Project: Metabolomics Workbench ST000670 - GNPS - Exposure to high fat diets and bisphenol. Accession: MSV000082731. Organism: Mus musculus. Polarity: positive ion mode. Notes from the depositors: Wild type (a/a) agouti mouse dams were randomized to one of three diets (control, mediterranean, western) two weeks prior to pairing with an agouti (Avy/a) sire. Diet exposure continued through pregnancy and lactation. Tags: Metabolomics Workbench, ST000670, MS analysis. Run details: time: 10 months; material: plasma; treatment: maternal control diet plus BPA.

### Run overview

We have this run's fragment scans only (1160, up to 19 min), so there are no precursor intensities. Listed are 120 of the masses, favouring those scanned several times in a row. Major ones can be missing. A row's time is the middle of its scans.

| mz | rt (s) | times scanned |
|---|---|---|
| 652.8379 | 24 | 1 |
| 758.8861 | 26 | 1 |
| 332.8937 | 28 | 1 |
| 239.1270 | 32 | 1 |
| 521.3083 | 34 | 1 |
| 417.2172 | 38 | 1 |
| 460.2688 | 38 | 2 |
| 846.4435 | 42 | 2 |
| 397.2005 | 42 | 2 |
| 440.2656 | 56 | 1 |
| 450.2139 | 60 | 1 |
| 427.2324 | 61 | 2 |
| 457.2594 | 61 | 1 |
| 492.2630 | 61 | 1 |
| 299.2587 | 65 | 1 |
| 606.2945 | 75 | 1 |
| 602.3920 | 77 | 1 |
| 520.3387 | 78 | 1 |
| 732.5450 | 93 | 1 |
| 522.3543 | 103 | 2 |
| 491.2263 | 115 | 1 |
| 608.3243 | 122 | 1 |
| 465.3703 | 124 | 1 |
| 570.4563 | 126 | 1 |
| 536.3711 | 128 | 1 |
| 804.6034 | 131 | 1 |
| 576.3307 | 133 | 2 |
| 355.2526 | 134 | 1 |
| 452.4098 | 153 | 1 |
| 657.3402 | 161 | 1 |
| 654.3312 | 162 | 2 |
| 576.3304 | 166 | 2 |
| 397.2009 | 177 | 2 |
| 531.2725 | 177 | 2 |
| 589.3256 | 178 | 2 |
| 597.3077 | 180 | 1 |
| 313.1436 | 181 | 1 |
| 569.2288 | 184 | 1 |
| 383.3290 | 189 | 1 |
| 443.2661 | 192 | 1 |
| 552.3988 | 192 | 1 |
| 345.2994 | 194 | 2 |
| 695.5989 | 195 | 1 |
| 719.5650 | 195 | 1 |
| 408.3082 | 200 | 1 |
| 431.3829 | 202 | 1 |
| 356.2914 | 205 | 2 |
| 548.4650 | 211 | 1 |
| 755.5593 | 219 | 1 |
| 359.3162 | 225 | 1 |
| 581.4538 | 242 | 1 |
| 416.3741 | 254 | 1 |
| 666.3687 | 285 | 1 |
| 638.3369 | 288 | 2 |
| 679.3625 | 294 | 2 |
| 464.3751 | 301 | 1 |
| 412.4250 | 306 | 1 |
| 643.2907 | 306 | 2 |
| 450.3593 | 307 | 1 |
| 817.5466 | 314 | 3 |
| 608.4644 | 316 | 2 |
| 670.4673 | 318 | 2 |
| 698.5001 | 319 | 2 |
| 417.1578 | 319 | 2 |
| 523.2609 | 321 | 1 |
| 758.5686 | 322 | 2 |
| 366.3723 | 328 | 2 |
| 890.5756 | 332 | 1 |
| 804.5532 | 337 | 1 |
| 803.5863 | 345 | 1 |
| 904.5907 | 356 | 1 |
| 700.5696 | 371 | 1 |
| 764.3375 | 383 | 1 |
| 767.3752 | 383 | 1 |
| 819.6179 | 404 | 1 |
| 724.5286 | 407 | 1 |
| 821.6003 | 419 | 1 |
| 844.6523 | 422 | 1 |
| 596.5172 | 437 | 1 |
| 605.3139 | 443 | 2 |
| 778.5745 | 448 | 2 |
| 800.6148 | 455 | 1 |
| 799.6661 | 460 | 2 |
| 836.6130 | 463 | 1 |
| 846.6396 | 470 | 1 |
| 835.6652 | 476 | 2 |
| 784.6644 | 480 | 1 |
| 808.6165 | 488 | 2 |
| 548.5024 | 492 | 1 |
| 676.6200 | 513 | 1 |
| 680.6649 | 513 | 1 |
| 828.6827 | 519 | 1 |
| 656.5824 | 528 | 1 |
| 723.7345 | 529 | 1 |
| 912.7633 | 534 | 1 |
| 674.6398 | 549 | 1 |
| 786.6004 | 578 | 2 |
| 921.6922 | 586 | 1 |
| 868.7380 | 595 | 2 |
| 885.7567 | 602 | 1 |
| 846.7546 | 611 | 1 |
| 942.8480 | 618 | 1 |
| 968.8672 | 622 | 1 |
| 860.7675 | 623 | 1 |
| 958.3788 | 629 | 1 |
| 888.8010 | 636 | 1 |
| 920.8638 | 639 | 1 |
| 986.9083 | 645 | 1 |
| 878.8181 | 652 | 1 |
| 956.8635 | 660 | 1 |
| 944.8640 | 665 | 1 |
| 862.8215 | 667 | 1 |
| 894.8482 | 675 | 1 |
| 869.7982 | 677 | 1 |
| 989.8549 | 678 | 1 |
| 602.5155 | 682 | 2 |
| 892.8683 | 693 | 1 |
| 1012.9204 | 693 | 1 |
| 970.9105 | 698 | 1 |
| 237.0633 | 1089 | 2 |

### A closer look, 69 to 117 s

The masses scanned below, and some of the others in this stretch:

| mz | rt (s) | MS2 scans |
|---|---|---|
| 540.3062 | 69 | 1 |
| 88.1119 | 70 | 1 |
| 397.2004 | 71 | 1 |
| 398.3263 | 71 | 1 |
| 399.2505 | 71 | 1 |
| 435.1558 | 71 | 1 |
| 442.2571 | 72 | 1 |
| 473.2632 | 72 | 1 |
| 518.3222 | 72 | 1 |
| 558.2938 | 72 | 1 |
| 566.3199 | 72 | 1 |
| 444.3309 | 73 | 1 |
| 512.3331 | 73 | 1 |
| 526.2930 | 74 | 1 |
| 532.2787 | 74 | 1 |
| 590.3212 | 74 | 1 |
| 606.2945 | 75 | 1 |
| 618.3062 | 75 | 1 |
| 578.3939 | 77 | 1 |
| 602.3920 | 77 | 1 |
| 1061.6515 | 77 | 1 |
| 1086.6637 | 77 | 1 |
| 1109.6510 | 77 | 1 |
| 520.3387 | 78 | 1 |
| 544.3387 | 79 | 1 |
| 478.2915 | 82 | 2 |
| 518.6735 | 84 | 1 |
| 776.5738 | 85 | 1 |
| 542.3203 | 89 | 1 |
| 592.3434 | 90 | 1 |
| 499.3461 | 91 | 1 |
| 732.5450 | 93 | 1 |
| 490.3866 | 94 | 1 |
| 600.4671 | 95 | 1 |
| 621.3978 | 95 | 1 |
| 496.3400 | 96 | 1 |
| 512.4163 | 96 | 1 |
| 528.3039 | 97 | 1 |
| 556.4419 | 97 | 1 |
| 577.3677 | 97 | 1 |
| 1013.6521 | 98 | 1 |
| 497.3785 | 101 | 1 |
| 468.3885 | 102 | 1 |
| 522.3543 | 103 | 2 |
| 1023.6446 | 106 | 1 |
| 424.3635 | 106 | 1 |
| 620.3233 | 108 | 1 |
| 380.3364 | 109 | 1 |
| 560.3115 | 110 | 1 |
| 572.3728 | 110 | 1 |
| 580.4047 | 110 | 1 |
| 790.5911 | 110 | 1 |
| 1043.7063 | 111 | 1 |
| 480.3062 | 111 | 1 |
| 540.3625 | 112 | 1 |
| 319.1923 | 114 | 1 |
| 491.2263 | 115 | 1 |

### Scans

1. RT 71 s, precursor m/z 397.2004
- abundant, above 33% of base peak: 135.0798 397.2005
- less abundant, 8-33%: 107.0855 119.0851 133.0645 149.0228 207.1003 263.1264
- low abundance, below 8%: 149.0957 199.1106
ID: Tentative composition C24H29O5+.
Ranked candidates for C24H30O6 [M+H-H2O]+:
- Dimethyldibenzylidene sorbitol, Cc1ccc(C2OC3COC(c4ccc(C)c(C)c4)OC3C(C(O)CO)O2)cc1C 0.10
- Cc1cc(C)cc(C2OC3COC(c4cc(C)cc(C)c4)OC3C(C(O)CO)O2)c1 0.03
- none of these 0.87
Peak assignments:
- 107.0855 C8H11+
- 119.0851 C9H11+
- 133.0645 C9H9O+
- 135.0798 C9H11O+
- 149.0228 C8H5O3+
- 149.0957 C10H13O+
- 199.1106 C14H15O+
- 207.1003 C12H15O3+
- 263.1264 C15H19O4+
- 397.2005 C24H29O5+ precursor

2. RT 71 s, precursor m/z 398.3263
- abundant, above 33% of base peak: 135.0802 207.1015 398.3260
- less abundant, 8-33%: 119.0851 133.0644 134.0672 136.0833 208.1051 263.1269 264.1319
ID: Tentative composition C23H44NO4+.
Peak assignments:
- 119.0851 C9H11+
- 133.0644 C9H9O+
- 135.0802 C9H11O+
- 207.1015 C12H15O3+
- 398.3260 C23H44NO4+ precursor

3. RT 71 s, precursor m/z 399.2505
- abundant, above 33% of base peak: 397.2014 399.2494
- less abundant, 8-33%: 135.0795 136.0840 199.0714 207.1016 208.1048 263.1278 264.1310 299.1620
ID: Tentative composition C18H40O7P+.

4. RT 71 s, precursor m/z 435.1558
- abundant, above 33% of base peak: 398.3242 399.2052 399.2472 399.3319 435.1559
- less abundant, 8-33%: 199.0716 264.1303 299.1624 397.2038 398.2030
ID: Tentative composition C22H28O7P+. May be an in-source fragment. Some main peaks are unassigned, so the spectrum may be mixed.

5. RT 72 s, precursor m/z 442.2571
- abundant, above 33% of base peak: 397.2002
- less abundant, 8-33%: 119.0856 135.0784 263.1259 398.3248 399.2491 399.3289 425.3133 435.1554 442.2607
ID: Composition C26H36NO5+; not identified further. May be an in-source fragment.
Peak assignments:
- 119.0856 C9H11+
- 263.1259 C15H19O4+
- 397.2002 C24H29O5+ (loss of C2H7N)
- 399.2491 C25H35O4+ (loss of HNCO)
- 442.2607 C26H36NO5+ precursor

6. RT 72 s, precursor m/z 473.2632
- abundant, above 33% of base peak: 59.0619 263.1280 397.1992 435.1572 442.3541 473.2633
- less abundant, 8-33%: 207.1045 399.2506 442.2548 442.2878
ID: Tentative composition C24H42O7P+. May be an in-source fragment. Some main peaks are unassigned, so the spectrum may be mixed.

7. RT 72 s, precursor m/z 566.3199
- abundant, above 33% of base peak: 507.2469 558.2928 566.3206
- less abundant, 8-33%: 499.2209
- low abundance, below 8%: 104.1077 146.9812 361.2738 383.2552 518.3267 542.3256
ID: Composition C28H50NNaO7P+; not identified further.

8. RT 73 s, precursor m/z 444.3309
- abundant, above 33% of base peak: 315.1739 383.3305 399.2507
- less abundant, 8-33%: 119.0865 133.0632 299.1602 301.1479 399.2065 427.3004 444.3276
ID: Composition C24H46NO6+; not identified further. This scan alone may not settle the call. Some main peaks are unassigned, so the spectrum may be mixed.

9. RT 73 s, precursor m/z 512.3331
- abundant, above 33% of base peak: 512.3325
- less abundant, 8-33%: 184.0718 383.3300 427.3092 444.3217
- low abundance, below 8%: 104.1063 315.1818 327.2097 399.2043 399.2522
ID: Tentatively the lipid LPC 16:0;O (C24H50NO8P, [M+H]+). This scan alone may not settle the call.
Peak assignments:
- 104.1063 C5H14NO+
- 184.0718 C5H15NO4P+
- 399.2522 C18H40O7P+
- 512.3325 C24H51NO8P+ precursor

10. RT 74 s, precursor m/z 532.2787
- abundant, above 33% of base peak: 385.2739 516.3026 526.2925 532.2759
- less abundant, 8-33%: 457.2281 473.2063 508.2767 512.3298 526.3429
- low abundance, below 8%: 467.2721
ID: Neutral losses: C3H9N to 473.2063.

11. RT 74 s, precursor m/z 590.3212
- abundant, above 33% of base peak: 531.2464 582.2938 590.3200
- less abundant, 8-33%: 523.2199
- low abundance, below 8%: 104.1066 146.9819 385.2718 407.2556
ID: Tentatively the lipid LPC 22:6 (C30H50NO7P, [M+Na]+).

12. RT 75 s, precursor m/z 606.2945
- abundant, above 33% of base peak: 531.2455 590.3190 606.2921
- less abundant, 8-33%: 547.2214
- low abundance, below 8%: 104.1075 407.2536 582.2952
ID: Appears at about the same time as scan 11, and the two masses fit one molecule, C30H50NO7P, as [M+Na]+ there and [M+K]+ here. That would make the ion C30H50KNO7P+.

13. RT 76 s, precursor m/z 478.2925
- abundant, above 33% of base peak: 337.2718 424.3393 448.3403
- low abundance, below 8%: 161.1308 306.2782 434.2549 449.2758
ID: lysophosphatidylethanolamine; LPE 18:2; C23H44NO7P; [M+H]+.
Peak assignments:
- 337.2718 C21H37O3+

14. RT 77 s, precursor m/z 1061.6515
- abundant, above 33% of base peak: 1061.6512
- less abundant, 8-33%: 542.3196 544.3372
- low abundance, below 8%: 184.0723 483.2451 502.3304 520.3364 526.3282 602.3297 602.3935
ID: Tentative composition C52H100N2NaO14P2+. This ion alone may not settle the call.

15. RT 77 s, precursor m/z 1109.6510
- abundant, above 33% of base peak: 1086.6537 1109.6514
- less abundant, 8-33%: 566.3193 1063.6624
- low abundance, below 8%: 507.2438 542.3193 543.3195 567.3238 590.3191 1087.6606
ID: Tentatively the lipid LPC 20:4 (C28H50NO7P, [2M+Na]+). This ion alone may not settle the call.

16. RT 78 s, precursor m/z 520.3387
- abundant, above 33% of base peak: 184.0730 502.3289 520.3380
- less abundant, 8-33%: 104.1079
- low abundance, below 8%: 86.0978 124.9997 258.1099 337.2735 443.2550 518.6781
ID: LPC 18:2, C26H50NO7P, [M+H]+; lysophosphatidylcholine by its class-specific fragments.
Peak assignments:
- 86.0978 C5H12N+
- 104.1079 C5H14NO+
- 124.9997 C2H6O4P+
- 184.0730 C5H15NO4P+
- 337.2735 C21H37O3+
- 502.3289 C26H49NO6P+ (loss of H2O)
- 520.3380 C26H51NO7P+ precursor

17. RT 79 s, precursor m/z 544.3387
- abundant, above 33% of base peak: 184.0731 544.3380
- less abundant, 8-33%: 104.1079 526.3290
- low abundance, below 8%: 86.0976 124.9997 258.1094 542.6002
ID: Comes out with scan 15, and the two masses fit one molecule, C28H50NO7P, as [2M+Na]+ there and [M+H]+ here. Fragments are those of a lysophosphatidylcholine. Mass fits LPC 20:4, C28H50NO7P, as [M+H]+.
Peak assignments:
- 104.1079 C5H14NO+
- 124.9997 C2H6O4P+
- 184.0731 C5H15NO4P+
- 526.3290 C28H49NO6P+ (loss of H2O)
- 544.3380 C28H51NO7P+ precursor

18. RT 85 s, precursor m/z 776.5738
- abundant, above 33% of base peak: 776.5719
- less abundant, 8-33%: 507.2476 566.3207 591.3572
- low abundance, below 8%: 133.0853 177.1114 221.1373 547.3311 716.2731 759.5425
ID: Tentative composition C38H82NO14+. This scan alone may not settle the call.

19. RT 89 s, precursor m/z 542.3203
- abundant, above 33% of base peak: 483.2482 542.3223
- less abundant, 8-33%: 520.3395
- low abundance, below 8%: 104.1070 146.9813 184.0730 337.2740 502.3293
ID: Ion C26H50NNaO7P+, likely [M+Na]+ of C26H50NO7P; structure open.
Peak assignments:
- 104.1070 C5H14NO+
- 146.9813 C2H5NaO4P+
- 483.2482 C23H41NaO7P+ (loss of C3H9N)
- 542.3223 C26H50NNaO7P+ precursor

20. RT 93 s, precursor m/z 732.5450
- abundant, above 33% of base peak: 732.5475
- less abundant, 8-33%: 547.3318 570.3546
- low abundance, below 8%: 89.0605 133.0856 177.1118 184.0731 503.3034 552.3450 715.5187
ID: Tentative composition C36H78NO13+. Likely class: Organooxygen compounds.
Ranked candidates for C36H74O13 [M+NH4]+:
- CCCCCCCCCCCCOCCOCCOCCOCCOCCOCCOCCOCCOCCOCCOCCOCCO 0.27
- CCCCCCCCCCC(C)OCCOCCOCCOCCOCCOCCOCCOCCOCCOCCOCCOCCO (in silico) 0.04
- none of these 0.69
Peak assignments:
- 89.0605 C4H9O2+
- 133.0856 C6H13O3+
- 177.1118 C8H17O4+
- 503.3034 C22H47O12+
- 547.3318 C24H51O13+
- 715.5187 C36H75O13+ (loss of NH3)
- 732.5475 C36H78NO13+ precursor

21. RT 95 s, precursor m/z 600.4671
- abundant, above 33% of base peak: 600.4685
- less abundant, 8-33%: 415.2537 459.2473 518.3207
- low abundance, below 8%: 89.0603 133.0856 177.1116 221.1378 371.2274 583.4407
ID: [M+NH4]+ of C30H62O10; a weak lead is Polidocanol, CCCCCCCCCCCCOCCOCCOCCOCCOCCOCCOCCOCCOCCO or something close to it. Likely class: Organooxygen compounds.
Peak assignments:
- 89.0603 C4H9O2+
- 133.0856 C6H13O3+
- 177.1116 C8H17O4+
- 221.1378 C10H21O5+
- 371.2274 C16H35O9+
- 415.2537 C18H39O10+
- 583.4407 C30H63O10+ (loss of NH3)
- 600.4685 C30H66NO10+ precursor

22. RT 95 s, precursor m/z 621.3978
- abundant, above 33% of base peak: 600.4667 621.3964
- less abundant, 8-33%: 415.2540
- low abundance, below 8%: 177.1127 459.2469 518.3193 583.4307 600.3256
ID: Appears at about the same time as scan 21, and the two masses fit one molecule, C30H62O10, as [M+NH4]+ there and [M+K]+ here. So this ion is probably C30H62KO10+.

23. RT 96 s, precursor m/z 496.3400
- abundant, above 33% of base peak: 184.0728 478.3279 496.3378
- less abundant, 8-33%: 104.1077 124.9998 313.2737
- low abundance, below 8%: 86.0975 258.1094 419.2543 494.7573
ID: LPC 16:0, C24H50NO7P, [M+H]+; lysophosphatidylcholine by its class-specific fragments. Branching and the place of the chain on the backbone are not determined.
Peak assignments:
- 86.0975 C5H12N+
- 104.1077 C5H14NO+
- 124.9998 C2H6O4P+
- 184.0728 C5H15NO4P+
- 258.1094 C8H21NO6P+
- 313.2737 C19H37O3+
- 419.2543 C21H40O6P+
- 478.3279 C24H49NO6P+ (loss of H2O)
- 496.3378 C24H51NO7P+ precursor

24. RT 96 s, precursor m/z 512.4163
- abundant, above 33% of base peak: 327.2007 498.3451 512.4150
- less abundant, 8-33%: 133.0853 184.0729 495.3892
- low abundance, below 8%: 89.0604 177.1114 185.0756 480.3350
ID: Ion C26H58NO8+, likely [M+NH4]+ of C26H54O8; structure open. Likely class: Organooxygen compounds.
Ranked candidates for C26H54O8 [M+NH4]+:
- Dodecylheptaglycol, CCCCCCCCCCCCOCCOCCOCCOCCOCCOCCOCCO 0.17
- CCCCCCCCCCC(C)OCCOCCOCCOCCOCCOCCOCCO (in silico) 0.06
- CCCCCCCC(CCCC)OCCOCCOCCOCCOCCOCCOCCO 0.05
- none of these 0.72
Peak assignments:
- 89.0604 C4H9O2+
- 133.0853 C6H13O3+
- 177.1114 C8H17O4+
- 327.2007 C14H31O8+
- 495.3892 C26H55O8+ (loss of NH3)
- 512.4150 C26H58NO8+ precursor

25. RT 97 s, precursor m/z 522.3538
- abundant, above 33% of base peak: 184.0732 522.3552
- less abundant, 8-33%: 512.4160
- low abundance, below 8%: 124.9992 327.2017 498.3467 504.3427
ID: Composition C26H53NO7P+; not identified further. Likely class: Glycerophospholipids.
Peak assignments:
- 184.0732 C5H15NO4P+
- 504.3427 C26H51NO6P+ (loss of H2O)
- 522.3552 C26H53NO7P+ precursor

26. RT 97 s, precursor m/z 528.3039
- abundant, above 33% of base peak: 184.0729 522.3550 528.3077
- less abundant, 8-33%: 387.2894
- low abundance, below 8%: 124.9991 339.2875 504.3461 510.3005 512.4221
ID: Tentative composition C27H47NO7P+. Likely class: Glycerophospholipids.
Peak assignments:
- 184.0729 C5H15NO4P+
- 387.2894 C25H39O3+
- 528.3077 C27H47NO7P+ precursor

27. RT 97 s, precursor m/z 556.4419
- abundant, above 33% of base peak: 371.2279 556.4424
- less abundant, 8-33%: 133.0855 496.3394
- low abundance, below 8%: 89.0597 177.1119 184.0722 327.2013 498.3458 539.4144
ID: [M+NH4]+ of C28H58O9; a weak lead is Octaethylene glycol monododecyl ether, CCCCCCCCCCCCOCCOCCOCCOCCOCCOCCOCCOCCO or something close to it. Likely class: Organooxygen compounds.
Peak assignments:
- 89.0597 C4H9O2+
- 133.0855 C6H13O3+
- 177.1119 C8H17O4+
- 327.2013 C14H31O8+
- 371.2279 C16H35O9+
- 539.4144 C28H59O9+ (loss of NH3)
- 556.4424 C28H62NO9+ precursor

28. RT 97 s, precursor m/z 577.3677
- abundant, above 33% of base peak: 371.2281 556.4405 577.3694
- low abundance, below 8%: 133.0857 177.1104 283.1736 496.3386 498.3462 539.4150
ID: Elutes with scan 27, and together they fit one molecule, C28H58O9, as [M+NH4]+ there and [M+K]+ here. The ion is then C28H58KO9+.

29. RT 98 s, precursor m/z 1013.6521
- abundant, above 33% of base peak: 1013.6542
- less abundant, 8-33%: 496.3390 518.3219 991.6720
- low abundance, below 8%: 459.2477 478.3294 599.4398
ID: Elutes with scan 23, and the two masses fit one molecule, C24H50NO7P, as [M+H]+ there and [2M+Na]+ here. So this ion is probably C48H100N2NaO14P2+.

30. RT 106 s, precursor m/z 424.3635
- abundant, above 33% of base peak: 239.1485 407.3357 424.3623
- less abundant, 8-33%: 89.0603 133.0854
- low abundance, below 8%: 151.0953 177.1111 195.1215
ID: Likely Laureth-5, CCCCCCCCCCCCOCCOCCOCCOCCOCCO or a close isomer (C22H46O6, [M+NH4]+). Likely class: Organooxygen compounds.
Peak assignments:
- 239.1485 C10H23O6+
- 407.3357 C22H47O6+ (loss of NH3)
- 424.3623 C22H50NO6+ precursor

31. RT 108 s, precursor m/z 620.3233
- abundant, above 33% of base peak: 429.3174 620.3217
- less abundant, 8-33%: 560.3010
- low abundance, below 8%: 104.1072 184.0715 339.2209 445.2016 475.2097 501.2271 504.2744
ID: Neutral losses: C2H4O2 to 560.3010. Fragments with one fitting formula: 104.1072 C5H14NO+. Formula candidates: C36H46NO8+ 0.16.

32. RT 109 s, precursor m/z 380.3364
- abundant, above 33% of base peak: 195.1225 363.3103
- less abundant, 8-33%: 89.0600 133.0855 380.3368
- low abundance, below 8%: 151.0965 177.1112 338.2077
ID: Likely 3,6,9,12-Tetraoxatetracosan-1-ol, CCCCCCCCCCCCOCCOCCOCCOCCO or a close isomer (C20H42O5, [M+NH4]+). Likely class: Organooxygen compounds.
Peak assignments:
- 151.0965 C6H15O4+
- 195.1225 C8H19O5+
- 363.3103 C20H43O5+ (loss of NH3)
- 380.3368 C20H46NO5+ precursor

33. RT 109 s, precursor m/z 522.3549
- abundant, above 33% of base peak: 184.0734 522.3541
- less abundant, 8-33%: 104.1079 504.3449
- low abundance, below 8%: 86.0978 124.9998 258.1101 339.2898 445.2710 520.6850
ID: [M+H]+ of LPC 18:1, C26H52NO7P (rule-based lipid annotation).
Peak assignments:
- 86.0978 C5H12N+
- 104.1079 C5H14NO+
- 124.9998 C2H6O4P+
- 184.0734 C5H15NO4P+
- 339.2898 C21H39O3+
- 504.3449 C26H51NO6P+ (loss of H2O)
- 522.3541 C26H53NO7P+ precursor

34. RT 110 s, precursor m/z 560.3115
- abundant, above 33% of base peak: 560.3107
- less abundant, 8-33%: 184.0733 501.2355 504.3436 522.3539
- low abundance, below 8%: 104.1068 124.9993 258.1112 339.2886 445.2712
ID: Probably LPC 18:1, C26H52NO7P, as [M+K]+.
Peak assignments:
- 104.1068 C5H14NO+
- 339.2886 C21H39O3+
- 501.2355 C23H43KO7P+ (loss of C3H9N)
- 504.3436 C26H51NO6P+ (loss of HKO)
- 560.3107 C26H52KNO7P+ precursor

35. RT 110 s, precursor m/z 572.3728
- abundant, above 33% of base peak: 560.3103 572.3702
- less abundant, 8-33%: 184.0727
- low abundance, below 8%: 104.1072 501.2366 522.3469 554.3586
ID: Fragments are those of a lysophosphatidylcholine. Mass fits LPC 22:4, C30H54NO7P, as [M+H]+.
Peak assignments:
- 104.1072 C5H14NO+
- 184.0727 C5H15NO4P+
- 554.3586 C30H53NO6P+ (loss of H2O)
- 572.3702 C30H55NO7P+ precursor

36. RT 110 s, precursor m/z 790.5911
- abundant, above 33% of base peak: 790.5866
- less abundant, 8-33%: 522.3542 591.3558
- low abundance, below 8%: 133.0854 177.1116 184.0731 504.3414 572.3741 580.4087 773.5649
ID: Tentative composition C39H84NO14+. The call may need more than this one scan.

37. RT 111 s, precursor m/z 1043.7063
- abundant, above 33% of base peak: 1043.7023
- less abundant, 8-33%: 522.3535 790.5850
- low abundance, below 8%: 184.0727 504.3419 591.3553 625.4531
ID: Elutes with scan 34, and together they fit one molecule, C26H52NO7P, as [M+K]+ there and [2M+H]+ here. Tentatively the lipid LPC 18:1 (C26H52NO7P, [2M+H]+). This ion alone may not settle the call.
Peak assignments:
- 184.0727 C5H15NO4P+
- 1043.7023 C52H105N2O14P2+ precursor

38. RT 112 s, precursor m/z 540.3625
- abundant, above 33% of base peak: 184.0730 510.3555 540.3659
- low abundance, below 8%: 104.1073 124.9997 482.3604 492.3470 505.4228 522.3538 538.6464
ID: Tentatively the lipid LPC 18:0;O (C26H54NO8P, [M+H]+).
Peak assignments:
- 104.1073 C5H14NO+
- 124.9997 C2H6O4P+
- 184.0730 C5H15NO4P+
- 492.3470 C25H51NO6P+ (loss of CH4O2)
- 510.3555 C25H53NO7P+ (loss of CH2O)
- 522.3538 C26H53NO7P+ (loss of H2O)
- 540.3659 C26H55NO8P+ precursor

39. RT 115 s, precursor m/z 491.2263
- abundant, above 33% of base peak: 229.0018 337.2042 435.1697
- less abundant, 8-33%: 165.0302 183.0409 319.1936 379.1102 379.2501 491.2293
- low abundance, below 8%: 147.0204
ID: Tentative composition C23H41O7P2+.
Peak assignments:
- 147.0204 C5H8O3P+
- 165.0302 C5H10O4P+
- 229.0018 C5H11O6P2+
- 337.2042 C16H35O3P2+
- 379.1102 C15H25O7P2+
- 435.1697 C19H33O7P2+ (loss of C4H8)
- 491.2293 C23H41O7P2+ precursor

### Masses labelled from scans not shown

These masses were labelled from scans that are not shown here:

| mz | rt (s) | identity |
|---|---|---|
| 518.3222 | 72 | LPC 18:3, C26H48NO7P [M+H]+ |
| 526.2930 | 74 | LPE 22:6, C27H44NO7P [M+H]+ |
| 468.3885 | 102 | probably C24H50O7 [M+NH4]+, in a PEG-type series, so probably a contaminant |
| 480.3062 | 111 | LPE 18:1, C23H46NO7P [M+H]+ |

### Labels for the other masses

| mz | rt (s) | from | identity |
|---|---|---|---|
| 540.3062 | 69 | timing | probably [M+Na]+ of the molecule that gives 518.3222 (LPC 18:3) |
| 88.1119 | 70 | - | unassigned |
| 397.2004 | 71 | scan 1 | tentatively C24H29O5+ |
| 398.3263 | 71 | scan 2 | tentatively C23H44NO4+ |
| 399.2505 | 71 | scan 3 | tentatively C18H40O7P+ |
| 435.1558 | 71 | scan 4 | tentatively C22H28O7P+ (the spectrum may be mixed) |
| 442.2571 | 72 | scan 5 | probably C26H36NO5+ |
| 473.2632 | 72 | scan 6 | tentatively C24H42O7P+ (the spectrum may be mixed) |
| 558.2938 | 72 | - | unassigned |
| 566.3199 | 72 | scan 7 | probably C28H50NNaO7P+ |
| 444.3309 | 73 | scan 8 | probably C24H46NO6+ (the spectrum may be mixed) |
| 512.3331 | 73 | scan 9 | tentatively LPC 16:0;O, C24H50NO8P [M+H]+ |
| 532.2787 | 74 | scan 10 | unassigned |
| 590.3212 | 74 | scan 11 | tentatively LPC 22:6, C30H50NO7P [M+Na]+ |
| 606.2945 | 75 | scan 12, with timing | probably [M+K]+ of the molecule that gives 590.3212 (tentatively LPC 22:6) |
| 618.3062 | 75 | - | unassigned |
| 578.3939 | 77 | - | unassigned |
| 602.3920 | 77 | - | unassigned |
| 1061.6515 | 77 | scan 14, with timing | probably [2M+Na]+ of the molecule that gives 520.3387 (LPC 18:2) |
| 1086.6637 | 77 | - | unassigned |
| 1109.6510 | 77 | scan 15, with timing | probably [2M+Na]+ of the molecule that gives 544.3387 (LPC 20:4) |
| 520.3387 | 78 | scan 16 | LPC 18:2, C26H50NO7P [M+H]+ |
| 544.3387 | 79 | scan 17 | LPC 20:4, C28H50NO7P [M+H]+ |
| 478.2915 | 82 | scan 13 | LPE 18:2, C23H44NO7P [M+H]+ |
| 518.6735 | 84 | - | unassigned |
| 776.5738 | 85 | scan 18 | tentatively C38H82NO14+ |
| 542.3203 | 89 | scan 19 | probably C26H50NO7P [M+Na]+ |
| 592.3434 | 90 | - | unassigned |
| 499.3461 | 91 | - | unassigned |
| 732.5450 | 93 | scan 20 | tentatively C36H78NO13+ |
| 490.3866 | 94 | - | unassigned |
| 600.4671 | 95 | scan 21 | tentatively Polidocanol or an isomer, C30H62O10 [M+NH4]+, usually a lab contaminant |
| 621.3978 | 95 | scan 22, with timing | probably [M+K]+ of the molecule that gives 600.4671 (tentatively Polidocanol or an isomer), usually a lab contaminant |
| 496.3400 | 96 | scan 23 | LPC 16:0, C24H50NO7P [M+H]+ |
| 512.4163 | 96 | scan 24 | probably C26H54O8 [M+NH4]+, in a PEG-type series, so probably a contaminant |
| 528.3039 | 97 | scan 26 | tentatively C27H47NO7P+ |
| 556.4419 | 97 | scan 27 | tentatively Octaethylene glycol monododecyl ether or an isomer, C28H58O9 [M+NH4]+, usually a lab contaminant |
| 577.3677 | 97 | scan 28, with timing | probably [M+K]+ of the molecule that gives 556.4419 (tentatively Octaethylene glycol monododecyl ether or an isomer), usually a lab contaminant |
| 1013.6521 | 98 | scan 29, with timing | probably [2M+Na]+ of the molecule that gives 496.3400 (LPC 16:0) |
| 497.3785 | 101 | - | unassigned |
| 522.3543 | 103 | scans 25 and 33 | LPC 18:1, C26H52NO7P [M+H]+ |
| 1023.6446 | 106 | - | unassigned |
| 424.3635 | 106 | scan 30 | likely Laureth-5 or an isomer, C22H46O6 [M+NH4]+, usually a lab contaminant |
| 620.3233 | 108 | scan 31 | unassigned |
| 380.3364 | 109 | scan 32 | likely 3,6,9,12-Tetraoxatetracosan-1-ol or an isomer, C20H42O5 [M+NH4]+, usually a lab contaminant |
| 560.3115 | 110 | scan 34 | likely LPC 18:1, C26H52NO7P [M+K]+ |
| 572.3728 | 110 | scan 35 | LPC 22:4, C30H54NO7P [M+H]+ |
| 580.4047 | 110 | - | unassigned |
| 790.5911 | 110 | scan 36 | tentatively C39H84NO14+ |
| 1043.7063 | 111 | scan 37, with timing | probably [2M+H]+ of the molecule that gives 560.3115 (likely LPC 18:1) |
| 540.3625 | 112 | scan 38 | tentatively LPC 18:0;O, C26H54NO8P [M+H]+ |
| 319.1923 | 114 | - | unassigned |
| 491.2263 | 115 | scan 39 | tentatively C23H41O7P2+ |

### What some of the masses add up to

- At 72 s, 2 masses probably come from one molecule, LPC 18:3 (C26H48NO7P): 518.3222 [M+H]+ and 540.3062 [M+Na]+.
- At 74 s, 2 masses probably come from one molecule, tentatively LPC 22:6 (C30H50NO7P): 590.3212 [M+Na]+ and 606.2945 [M+K]+.
- At 78 s, 2 masses probably come from one molecule, LPC 18:2 (C26H50NO7P): 520.3387 [M+H]+ and 1061.6515 [2M+Na]+.
- At 79 s, 2 masses probably come from one molecule, LPC 20:4 (C28H50NO7P): 544.3387 [M+H]+ and 1109.6510 [2M+Na]+.
- At 95 s, 2 masses probably come from one molecule, tentatively Polidocanol or an isomer (C30H62O10), usually a lab contaminant: 600.4671 [M+NH4]+ and 621.3978 [M+K]+.
- At 96 s, 2 masses probably come from one molecule, LPC 16:0 (C24H50NO7P): 496.3400 [M+H]+ and 1013.6521 [2M+Na]+.
- At 97 s, 2 masses probably come from one molecule, tentatively Octaethylene glycol monododecyl ether or an isomer (C28H58O9), usually a lab contaminant: 556.4419 [M+NH4]+ and 577.3677 [M+K]+.
- At 110 s, 2 masses probably come from one molecule, likely LPC 18:1 (C26H52NO7P): 560.3115 [M+K]+ and 1043.7063 [2M+H]+.